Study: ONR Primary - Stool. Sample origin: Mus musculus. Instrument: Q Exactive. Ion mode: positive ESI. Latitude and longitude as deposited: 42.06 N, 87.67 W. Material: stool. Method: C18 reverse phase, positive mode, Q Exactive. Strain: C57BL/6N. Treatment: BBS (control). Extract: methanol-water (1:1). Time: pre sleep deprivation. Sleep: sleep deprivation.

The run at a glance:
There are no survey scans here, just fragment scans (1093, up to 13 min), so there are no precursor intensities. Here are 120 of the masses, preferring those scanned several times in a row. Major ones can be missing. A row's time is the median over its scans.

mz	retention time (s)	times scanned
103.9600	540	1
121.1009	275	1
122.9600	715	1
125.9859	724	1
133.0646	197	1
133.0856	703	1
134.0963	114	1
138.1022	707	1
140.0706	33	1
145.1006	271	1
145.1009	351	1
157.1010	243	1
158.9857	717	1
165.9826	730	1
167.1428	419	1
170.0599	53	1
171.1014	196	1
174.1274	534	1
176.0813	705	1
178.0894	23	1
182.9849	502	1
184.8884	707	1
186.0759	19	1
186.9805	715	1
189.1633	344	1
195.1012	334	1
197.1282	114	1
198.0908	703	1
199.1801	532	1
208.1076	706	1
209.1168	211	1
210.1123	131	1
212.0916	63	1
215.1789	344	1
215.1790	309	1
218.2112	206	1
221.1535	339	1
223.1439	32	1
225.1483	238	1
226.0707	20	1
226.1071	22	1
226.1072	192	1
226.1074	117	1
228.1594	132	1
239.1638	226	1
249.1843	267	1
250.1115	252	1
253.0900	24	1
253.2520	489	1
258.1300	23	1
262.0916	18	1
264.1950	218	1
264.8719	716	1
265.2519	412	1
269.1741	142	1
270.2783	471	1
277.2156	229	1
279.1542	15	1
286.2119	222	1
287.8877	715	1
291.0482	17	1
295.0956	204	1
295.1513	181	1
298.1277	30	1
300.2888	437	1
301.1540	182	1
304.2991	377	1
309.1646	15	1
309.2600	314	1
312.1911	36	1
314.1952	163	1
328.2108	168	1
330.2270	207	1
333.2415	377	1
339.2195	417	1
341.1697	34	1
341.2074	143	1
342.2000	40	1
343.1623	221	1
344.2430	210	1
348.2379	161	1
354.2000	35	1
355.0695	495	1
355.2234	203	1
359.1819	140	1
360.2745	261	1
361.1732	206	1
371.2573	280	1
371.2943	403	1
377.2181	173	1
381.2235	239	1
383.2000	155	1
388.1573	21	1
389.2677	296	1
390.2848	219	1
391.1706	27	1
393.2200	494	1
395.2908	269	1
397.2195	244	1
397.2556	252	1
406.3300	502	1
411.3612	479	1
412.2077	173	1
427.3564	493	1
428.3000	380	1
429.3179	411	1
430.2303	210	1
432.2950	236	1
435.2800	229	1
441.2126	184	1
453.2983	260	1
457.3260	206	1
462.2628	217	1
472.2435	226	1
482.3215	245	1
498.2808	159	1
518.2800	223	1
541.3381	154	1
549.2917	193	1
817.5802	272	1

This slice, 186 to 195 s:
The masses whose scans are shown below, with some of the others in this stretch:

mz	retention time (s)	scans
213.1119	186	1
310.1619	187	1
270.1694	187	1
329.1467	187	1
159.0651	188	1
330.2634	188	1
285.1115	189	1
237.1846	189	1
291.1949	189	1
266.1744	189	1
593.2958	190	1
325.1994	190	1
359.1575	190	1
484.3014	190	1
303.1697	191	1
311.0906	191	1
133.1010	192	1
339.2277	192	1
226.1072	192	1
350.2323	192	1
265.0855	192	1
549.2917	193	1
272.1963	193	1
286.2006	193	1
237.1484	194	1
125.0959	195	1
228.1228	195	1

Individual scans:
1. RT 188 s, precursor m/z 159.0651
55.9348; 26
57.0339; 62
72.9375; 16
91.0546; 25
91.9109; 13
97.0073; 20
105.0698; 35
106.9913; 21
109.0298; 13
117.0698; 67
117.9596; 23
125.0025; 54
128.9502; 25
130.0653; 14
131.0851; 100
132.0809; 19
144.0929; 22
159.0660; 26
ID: Ion formula probably C7H11O4+. A better scan would help confirm this.

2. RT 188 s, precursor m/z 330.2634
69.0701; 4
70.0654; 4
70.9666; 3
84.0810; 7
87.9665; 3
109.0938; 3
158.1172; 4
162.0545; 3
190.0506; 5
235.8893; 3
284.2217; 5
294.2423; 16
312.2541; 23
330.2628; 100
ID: The ion is C18H36NO4+.
Annotated peaks: m/z 330.2628 C18H36NO4+ (precursor); m/z 312.2541 C18H34NO3+ loss of H2O; m/z 294.2423 C18H32NO2+ loss of 2 H2O; m/z 284.2217 C16H30NO3+ loss of C2H6O; m/z 158.1172 C8H16NO2+; m/z 84.0810 C5H10N+; m/z 70.0654 C4H8N+; m/z 69.0701 C5H9+

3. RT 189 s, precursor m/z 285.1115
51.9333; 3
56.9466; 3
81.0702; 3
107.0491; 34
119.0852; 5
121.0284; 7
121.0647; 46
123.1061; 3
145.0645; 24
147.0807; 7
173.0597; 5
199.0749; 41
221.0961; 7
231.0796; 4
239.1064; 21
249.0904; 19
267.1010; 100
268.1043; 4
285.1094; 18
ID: C17H17O4+; most likely C17H16O4 as [M+H]+. No structure assigned.
Annotated peaks: m/z 285.1094 C17H17O4+ (precursor); m/z 267.1010 C17H15O3+ loss of H2O; m/z 249.0904 C17H13O2+ loss of 2 H2O; m/z 239.1064 C16H15O2+ loss of CH2O2; m/z 231.0796 C17H11O+ loss of 3 H2O; m/z 221.0961 C16H13O+ loss of CH2O2 + H2O; m/z 199.0749 C13H11O2+ loss of C4H6O2; m/z 173.0597 C11H9O2+; m/z 147.0807 C10H11O+; m/z 145.0645 C10H9O+; m/z 121.0647 C8H9O+; m/z 121.0284 C7H5O2+; m/z 119.0852 C9H11+; m/z 107.0491 C7H7O+

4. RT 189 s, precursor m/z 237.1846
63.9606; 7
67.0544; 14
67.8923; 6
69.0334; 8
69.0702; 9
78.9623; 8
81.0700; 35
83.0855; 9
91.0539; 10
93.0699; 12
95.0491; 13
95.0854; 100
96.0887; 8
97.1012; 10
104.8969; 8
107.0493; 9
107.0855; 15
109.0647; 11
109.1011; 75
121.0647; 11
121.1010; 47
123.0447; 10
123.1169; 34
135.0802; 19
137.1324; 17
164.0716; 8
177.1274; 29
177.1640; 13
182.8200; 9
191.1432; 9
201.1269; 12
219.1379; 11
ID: C15H25O2+; most likely C15H24O2 as [M+H]+. No structure assigned.
Annotated peaks: m/z 191.1432 C13H19O+ loss of C2H6O; m/z 177.1640 C13H21+ loss of C2H4O2; m/z 177.1274 C12H17O+ loss of C3H8O; m/z 137.1324 C10H17+; m/z 135.0802 C9H11O+; m/z 123.1169 C9H15+; m/z 123.0447 C7H7O2+; m/z 121.1010 C9H13+; m/z 121.0647 C8H9O+; m/z 109.1011 C8H13+; m/z 109.0647 C7H9O+; m/z 107.0855 C8H11+; m/z 107.0493 C7H7O+; m/z 97.1012 C7H13+; m/z 95.0854 C7H11+; m/z 95.0491 C6H7O+; m/z 93.0699 C7H9+; m/z 91.0539 C7H7+; m/z 83.0855 C6H11+; m/z 81.0700 C6H9+; m/z 69.0702 C5H9+; m/z 69.0334 C4H5O+; m/z 67.0544 C5H7+

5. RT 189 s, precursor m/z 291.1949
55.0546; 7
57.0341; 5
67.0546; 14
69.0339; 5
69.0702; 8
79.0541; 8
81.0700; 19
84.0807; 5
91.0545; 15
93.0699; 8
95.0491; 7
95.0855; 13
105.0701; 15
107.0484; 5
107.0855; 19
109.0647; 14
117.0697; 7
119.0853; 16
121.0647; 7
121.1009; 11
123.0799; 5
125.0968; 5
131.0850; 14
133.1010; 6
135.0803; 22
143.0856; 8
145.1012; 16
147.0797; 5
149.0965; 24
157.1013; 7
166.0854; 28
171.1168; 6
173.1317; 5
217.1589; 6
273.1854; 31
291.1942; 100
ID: Mass differences fit H2O to 273.1854. Low-mass fragments fit 173.1317 C13H17+, 171.1168 C13H15+, 157.1013 C12H13+, 149.0965 C10H13O+, 145.1012 C11H13+, 143.0856 C11H11+, 135.0803 C9H11O+, 133.1010 C10H13+, 131.0850 C10H11+, 121.1009 C9H13+, 121.0647 C8H9O+, 119.0853 C9H11+, 117.0697 C9H9+, 109.0647 C7H9O+, 107.0855 C8H11+, 105.0701 C8H9+, 95.0855 C7H11+, 95.0491 C6H7O+, 93.0699 C7H9+, 91.0545 C7H7+, 84.0807 C5H10N+, 81.0700 C6H9+, 79.0541 C6H7+, 69.0702 C5H9+, 69.0339 C4H5O+, 67.0546 C5H7+, 57.0341 C3H5O+, 55.0546 C4H7+. Possible markers: 91.0545 (benzyl or tropylium).

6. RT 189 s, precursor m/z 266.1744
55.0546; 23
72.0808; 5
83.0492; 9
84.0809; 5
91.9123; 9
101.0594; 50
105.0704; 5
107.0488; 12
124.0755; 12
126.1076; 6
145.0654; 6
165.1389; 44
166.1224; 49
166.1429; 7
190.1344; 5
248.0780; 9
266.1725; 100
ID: Low-mass fragments fit 166.1224 C10H16NO+, 124.0755 C7H10NO+, 107.0488 C7H7O+, 105.0704 C8H9+, 101.0594 C5H9O2+, 84.0809 C5H10N+, 83.0492 C5H7O+, 72.0808 C4H10N+, 55.0546 C4H7+.

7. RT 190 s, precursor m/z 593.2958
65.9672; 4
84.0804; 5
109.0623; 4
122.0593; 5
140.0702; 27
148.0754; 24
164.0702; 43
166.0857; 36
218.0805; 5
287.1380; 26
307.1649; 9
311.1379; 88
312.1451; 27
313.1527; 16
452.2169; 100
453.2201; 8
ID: C32H41N4O7+; most likely C32H40N4O7 as [M+H]+. No structure assigned.
Annotated peaks: m/z 452.2169 C25H30N3O5+; m/z 313.1527 C15H23NO6+•; m/z 312.1451 C15H22NO6+; m/z 311.1379 C18H19N2O3+; m/z 307.1649 C16H23N2O4+; m/z 287.1380 C16H19N2O3+; m/z 218.0805 C12H12NO3+; m/z 166.0857 C9H12NO2+; m/z 164.0702 C9H10NO2+; m/z 148.0754 C9H10NO+; m/z 140.0702 C7H10NO2+; m/z 122.0593 C7H8NO+; m/z 84.0804 C5H10N+

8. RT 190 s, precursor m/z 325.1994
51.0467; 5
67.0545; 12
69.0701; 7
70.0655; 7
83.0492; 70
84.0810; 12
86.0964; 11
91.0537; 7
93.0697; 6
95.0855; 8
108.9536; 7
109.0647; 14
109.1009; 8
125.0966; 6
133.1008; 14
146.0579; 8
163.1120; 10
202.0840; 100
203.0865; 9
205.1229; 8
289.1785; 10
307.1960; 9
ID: Low-mass fragments fit 163.1120 C11H15O+, 133.1008 C10H13+, 109.1009 C8H13+, 109.0647 C7H9O+, 95.0855 C7H11+, 93.0697 C7H9+, 91.0537 C7H7+, 86.0964 C5H12N+, 84.0810 C5H10N+, 83.0492 C5H7O+, 70.0655 C4H8N+, 69.0701 C5H9+, 67.0545 C5H7+.

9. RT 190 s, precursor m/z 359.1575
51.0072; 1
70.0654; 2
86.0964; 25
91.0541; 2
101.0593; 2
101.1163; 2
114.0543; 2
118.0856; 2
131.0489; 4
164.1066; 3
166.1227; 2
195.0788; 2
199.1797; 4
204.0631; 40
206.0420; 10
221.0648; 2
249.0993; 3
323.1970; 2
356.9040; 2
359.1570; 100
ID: C17H24N2NaO5+; most likely C17H24N2O5 as [M+Na]+. No structure assigned. A better scan would help confirm this.
Annotated peaks: m/z 359.1570 C17H24N2NaO5+ (precursor); m/z 206.0420 C8H9NNaO4+; m/z 204.0631 C9H11NNaO3+; m/z 195.0788 C12H12NaO+; m/z 166.1227 C10H16NO+; m/z 164.1066 C10H14NO+; m/z 131.0489 C9H7O+; m/z 118.0856 C5H12NO2+; m/z 114.0543 C5H8NO2+; m/z 101.0593 C5H9O2+; m/z 91.0541 C7H7+; m/z 86.0964 C5H12N+; m/z 70.0654 C4H8N+

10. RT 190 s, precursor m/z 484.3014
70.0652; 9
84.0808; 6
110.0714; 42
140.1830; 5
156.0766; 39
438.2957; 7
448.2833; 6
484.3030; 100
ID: C24H42N3O7+; most likely C24H41N3O7 as [M+H]+. No structure assigned.
Annotated peaks: m/z 484.3030 C24H42N3O7+ (precursor); m/z 438.2957 C23H40N3O5+ loss of CH2O2; m/z 156.0766 C6H10N3O2+; m/z 110.0714 C5H8N3+; m/z 84.0808 C5H10N+; m/z 70.0652 C4H8N+
Chance of each structure for C24H41N3O7 [M+H]+: CC(CCCCCCCCCC(=O)NC(Cc1cnc[nH]1)C(=O)O)OC1OC(C)C(O)CC1O (in silico) 11%; not listed 89%

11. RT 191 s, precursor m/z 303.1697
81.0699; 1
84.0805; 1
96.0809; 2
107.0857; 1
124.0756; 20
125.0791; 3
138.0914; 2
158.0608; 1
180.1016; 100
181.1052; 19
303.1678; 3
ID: Ion formula probably C17H23N2O3+.
Annotated peaks: m/z 303.1678 C17H23N2O3+ (precursor); m/z 180.1016 C10H14NO2+; m/z 124.0756 C7H10NO+

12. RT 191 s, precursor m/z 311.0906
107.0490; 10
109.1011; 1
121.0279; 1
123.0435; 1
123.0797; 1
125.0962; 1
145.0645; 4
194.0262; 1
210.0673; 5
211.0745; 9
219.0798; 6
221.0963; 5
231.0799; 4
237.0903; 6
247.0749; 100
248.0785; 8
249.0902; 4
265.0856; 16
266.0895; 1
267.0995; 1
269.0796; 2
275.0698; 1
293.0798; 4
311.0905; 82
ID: The ion is C18H15O5+.
Annotated peaks: m/z 311.0905 C18H15O5+ (precursor); m/z 293.0798 C18H13O4+ loss of H2O; m/z 265.0856 C17H13O3+ loss of CH2O2; m/z 249.0902 C17H13O2+ loss of CH2O3; m/z 247.0749 C17H11O2+ loss of CH2O2 + H2O; m/z 237.0903 C16H13O2+ loss of C2H2O3; m/z 221.0963 C16H13O+ loss of C2H2O4; m/z 219.0798 C16H11O+ loss of C2H4O4; m/z 211.0745 C14H11O2+; m/z 107.0490 C7H7O+

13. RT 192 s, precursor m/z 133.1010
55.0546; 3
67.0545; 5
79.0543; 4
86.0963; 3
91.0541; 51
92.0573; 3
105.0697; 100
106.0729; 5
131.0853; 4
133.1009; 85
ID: The ion is C10H13+.
Annotated peaks: m/z 133.1009 C10H13+ (precursor); m/z 105.0697 C8H9+ loss of C2H4; m/z 91.0541 C7H7+ loss of C3H6; m/z 79.0543 C6H7+ loss of C4H6; m/z 67.0545 C5H7+ loss of C5H6

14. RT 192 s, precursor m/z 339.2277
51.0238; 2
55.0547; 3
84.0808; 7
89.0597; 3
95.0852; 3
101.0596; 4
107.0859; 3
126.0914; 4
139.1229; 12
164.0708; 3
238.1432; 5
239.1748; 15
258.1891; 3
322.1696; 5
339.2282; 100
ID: Ion formula probably C18H31N2O4+. A better scan would help confirm this.
Annotated peaks: m/z 339.2282 C18H31N2O4+ (precursor); m/z 239.1748 C13H23N2O2+; m/z 238.1432 C13H20NO3+; m/z 164.0708 C9H10NO2+; m/z 139.1229 C8H15N2+; m/z 126.0914 C7H12NO+; m/z 107.0859 C8H11+; m/z 101.0596 C5H9O2+; m/z 95.0852 C7H11+; m/z 84.0808 C5H10N+; m/z 55.0547 C4H7+; m/z 51.0238 C4H3+

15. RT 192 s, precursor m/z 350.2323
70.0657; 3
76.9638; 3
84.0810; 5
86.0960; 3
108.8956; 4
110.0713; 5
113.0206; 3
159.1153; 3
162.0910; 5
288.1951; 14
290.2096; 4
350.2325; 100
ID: Ion formula probably C20H32NO4+.
Annotated peaks: m/z 350.2325 C20H32NO4+ (precursor); m/z 288.1951 C18H26NO2+ loss of C2H6O2; m/z 162.0910 C10H12NO+; m/z 86.0960 C5H12N+; m/z 84.0810 C5H10N+; m/z 70.0657 C4H8N+
Chance of each structure for C20H31NO4 [M+H]+: Acetylfawcettiine, CC(=O)OC1CC2C(OC(C)=O)C(C)CC34C1CCCN3CCCC24 17%; Cc1ccc(OCCN2CCC3(CC2)C(O)CC3OCCO)cc1C 4%; not listed 79%

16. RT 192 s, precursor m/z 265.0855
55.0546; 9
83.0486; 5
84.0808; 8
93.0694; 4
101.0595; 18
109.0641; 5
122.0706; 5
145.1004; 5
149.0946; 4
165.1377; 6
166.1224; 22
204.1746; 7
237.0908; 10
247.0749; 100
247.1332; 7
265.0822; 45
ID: Ion formula probably C17H13O3+.
Annotated peaks: m/z 247.0749 C17H11O2+ loss of H2O; m/z 237.0908 C16H13O2+ loss of CO; m/z 83.0486 C5H7O+

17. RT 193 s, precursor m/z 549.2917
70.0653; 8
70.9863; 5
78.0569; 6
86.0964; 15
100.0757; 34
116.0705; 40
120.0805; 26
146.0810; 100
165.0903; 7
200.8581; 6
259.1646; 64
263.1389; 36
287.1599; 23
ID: The ion is C27H41N4O8+. Likely class: Carboxylic acids and derivatives.
Annotated peaks: m/z 287.1599 C13H23N2O5+; m/z 263.1389 C14H19N2O3+; m/z 259.1646 C12H23N2O4+; m/z 165.0903 C10H13O2+; m/z 146.0810 C6H12NO3+; m/z 120.0805 C8H10N+; m/z 116.0705 C5H10NO2+; m/z 100.0757 C5H10NO+; m/z 86.0964 C5H12N+; m/z 70.0653 C4H8N+

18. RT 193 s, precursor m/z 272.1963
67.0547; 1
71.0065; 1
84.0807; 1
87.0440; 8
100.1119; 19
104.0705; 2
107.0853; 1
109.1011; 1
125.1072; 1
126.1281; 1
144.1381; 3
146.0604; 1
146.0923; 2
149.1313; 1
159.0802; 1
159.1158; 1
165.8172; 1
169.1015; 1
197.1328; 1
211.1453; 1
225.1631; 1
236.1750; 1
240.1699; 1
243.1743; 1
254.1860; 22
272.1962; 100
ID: Ion formula probably C13H26N3O3+.
Annotated peaks: m/z 272.1962 C13H26N3O3+ (precursor); m/z 254.1860 C13H24N3O2+ loss of H2O; m/z 146.0923 C5H12N3O2+; m/z 144.1381 C8H18NO+; m/z 104.0705 C4H10NO2+; m/z 100.1119 C6H14N+; m/z 87.0440 C4H7O2+; m/z 84.0807 C5H10N+

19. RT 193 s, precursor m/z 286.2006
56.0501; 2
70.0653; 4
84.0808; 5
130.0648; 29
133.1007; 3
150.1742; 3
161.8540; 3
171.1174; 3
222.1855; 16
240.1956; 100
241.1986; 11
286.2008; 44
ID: The ion is C15H28NO4+.
Annotated peaks: m/z 286.2008 C15H28NO4+ (precursor); m/z 240.1956 C14H26NO2+ loss of CH2O2; m/z 222.1855 C14H24NO+ loss of CH2O2 + H2O; m/z 130.0648 C9H8N+; m/z 84.0808 C5H10N+

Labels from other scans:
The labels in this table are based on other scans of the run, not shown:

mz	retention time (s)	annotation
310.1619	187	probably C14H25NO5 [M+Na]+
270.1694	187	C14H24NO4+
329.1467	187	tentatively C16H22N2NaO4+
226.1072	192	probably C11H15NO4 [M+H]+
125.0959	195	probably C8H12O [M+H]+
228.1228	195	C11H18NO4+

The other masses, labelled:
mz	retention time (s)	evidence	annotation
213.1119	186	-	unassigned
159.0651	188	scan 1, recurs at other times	tentatively C7H11O4+ (perhaps background, or a peak's tail)
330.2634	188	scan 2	C18H36NO4+
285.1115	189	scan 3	probably C17H16O4 [M+H]+
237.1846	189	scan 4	probably C15H24O2 [M+H]+
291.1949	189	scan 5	unassigned
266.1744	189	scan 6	unassigned
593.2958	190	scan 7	probably C32H40N4O7 [M+H]+
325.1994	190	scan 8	unassigned
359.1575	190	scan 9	probably C17H24N2O5 [M+Na]+
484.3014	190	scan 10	probably C24H41N3O7 [M+H]+
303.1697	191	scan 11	tentatively C17H23N2O3+
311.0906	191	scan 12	C18H15O5+
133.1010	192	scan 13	C10H13+
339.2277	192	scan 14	tentatively C18H31N2O4+
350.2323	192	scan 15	tentatively C20H32NO4+
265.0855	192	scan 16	tentatively C17H13O3+
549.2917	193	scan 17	C27H41N4O8+
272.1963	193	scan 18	tentatively C13H26N3O3+
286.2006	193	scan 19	C15H28NO4+
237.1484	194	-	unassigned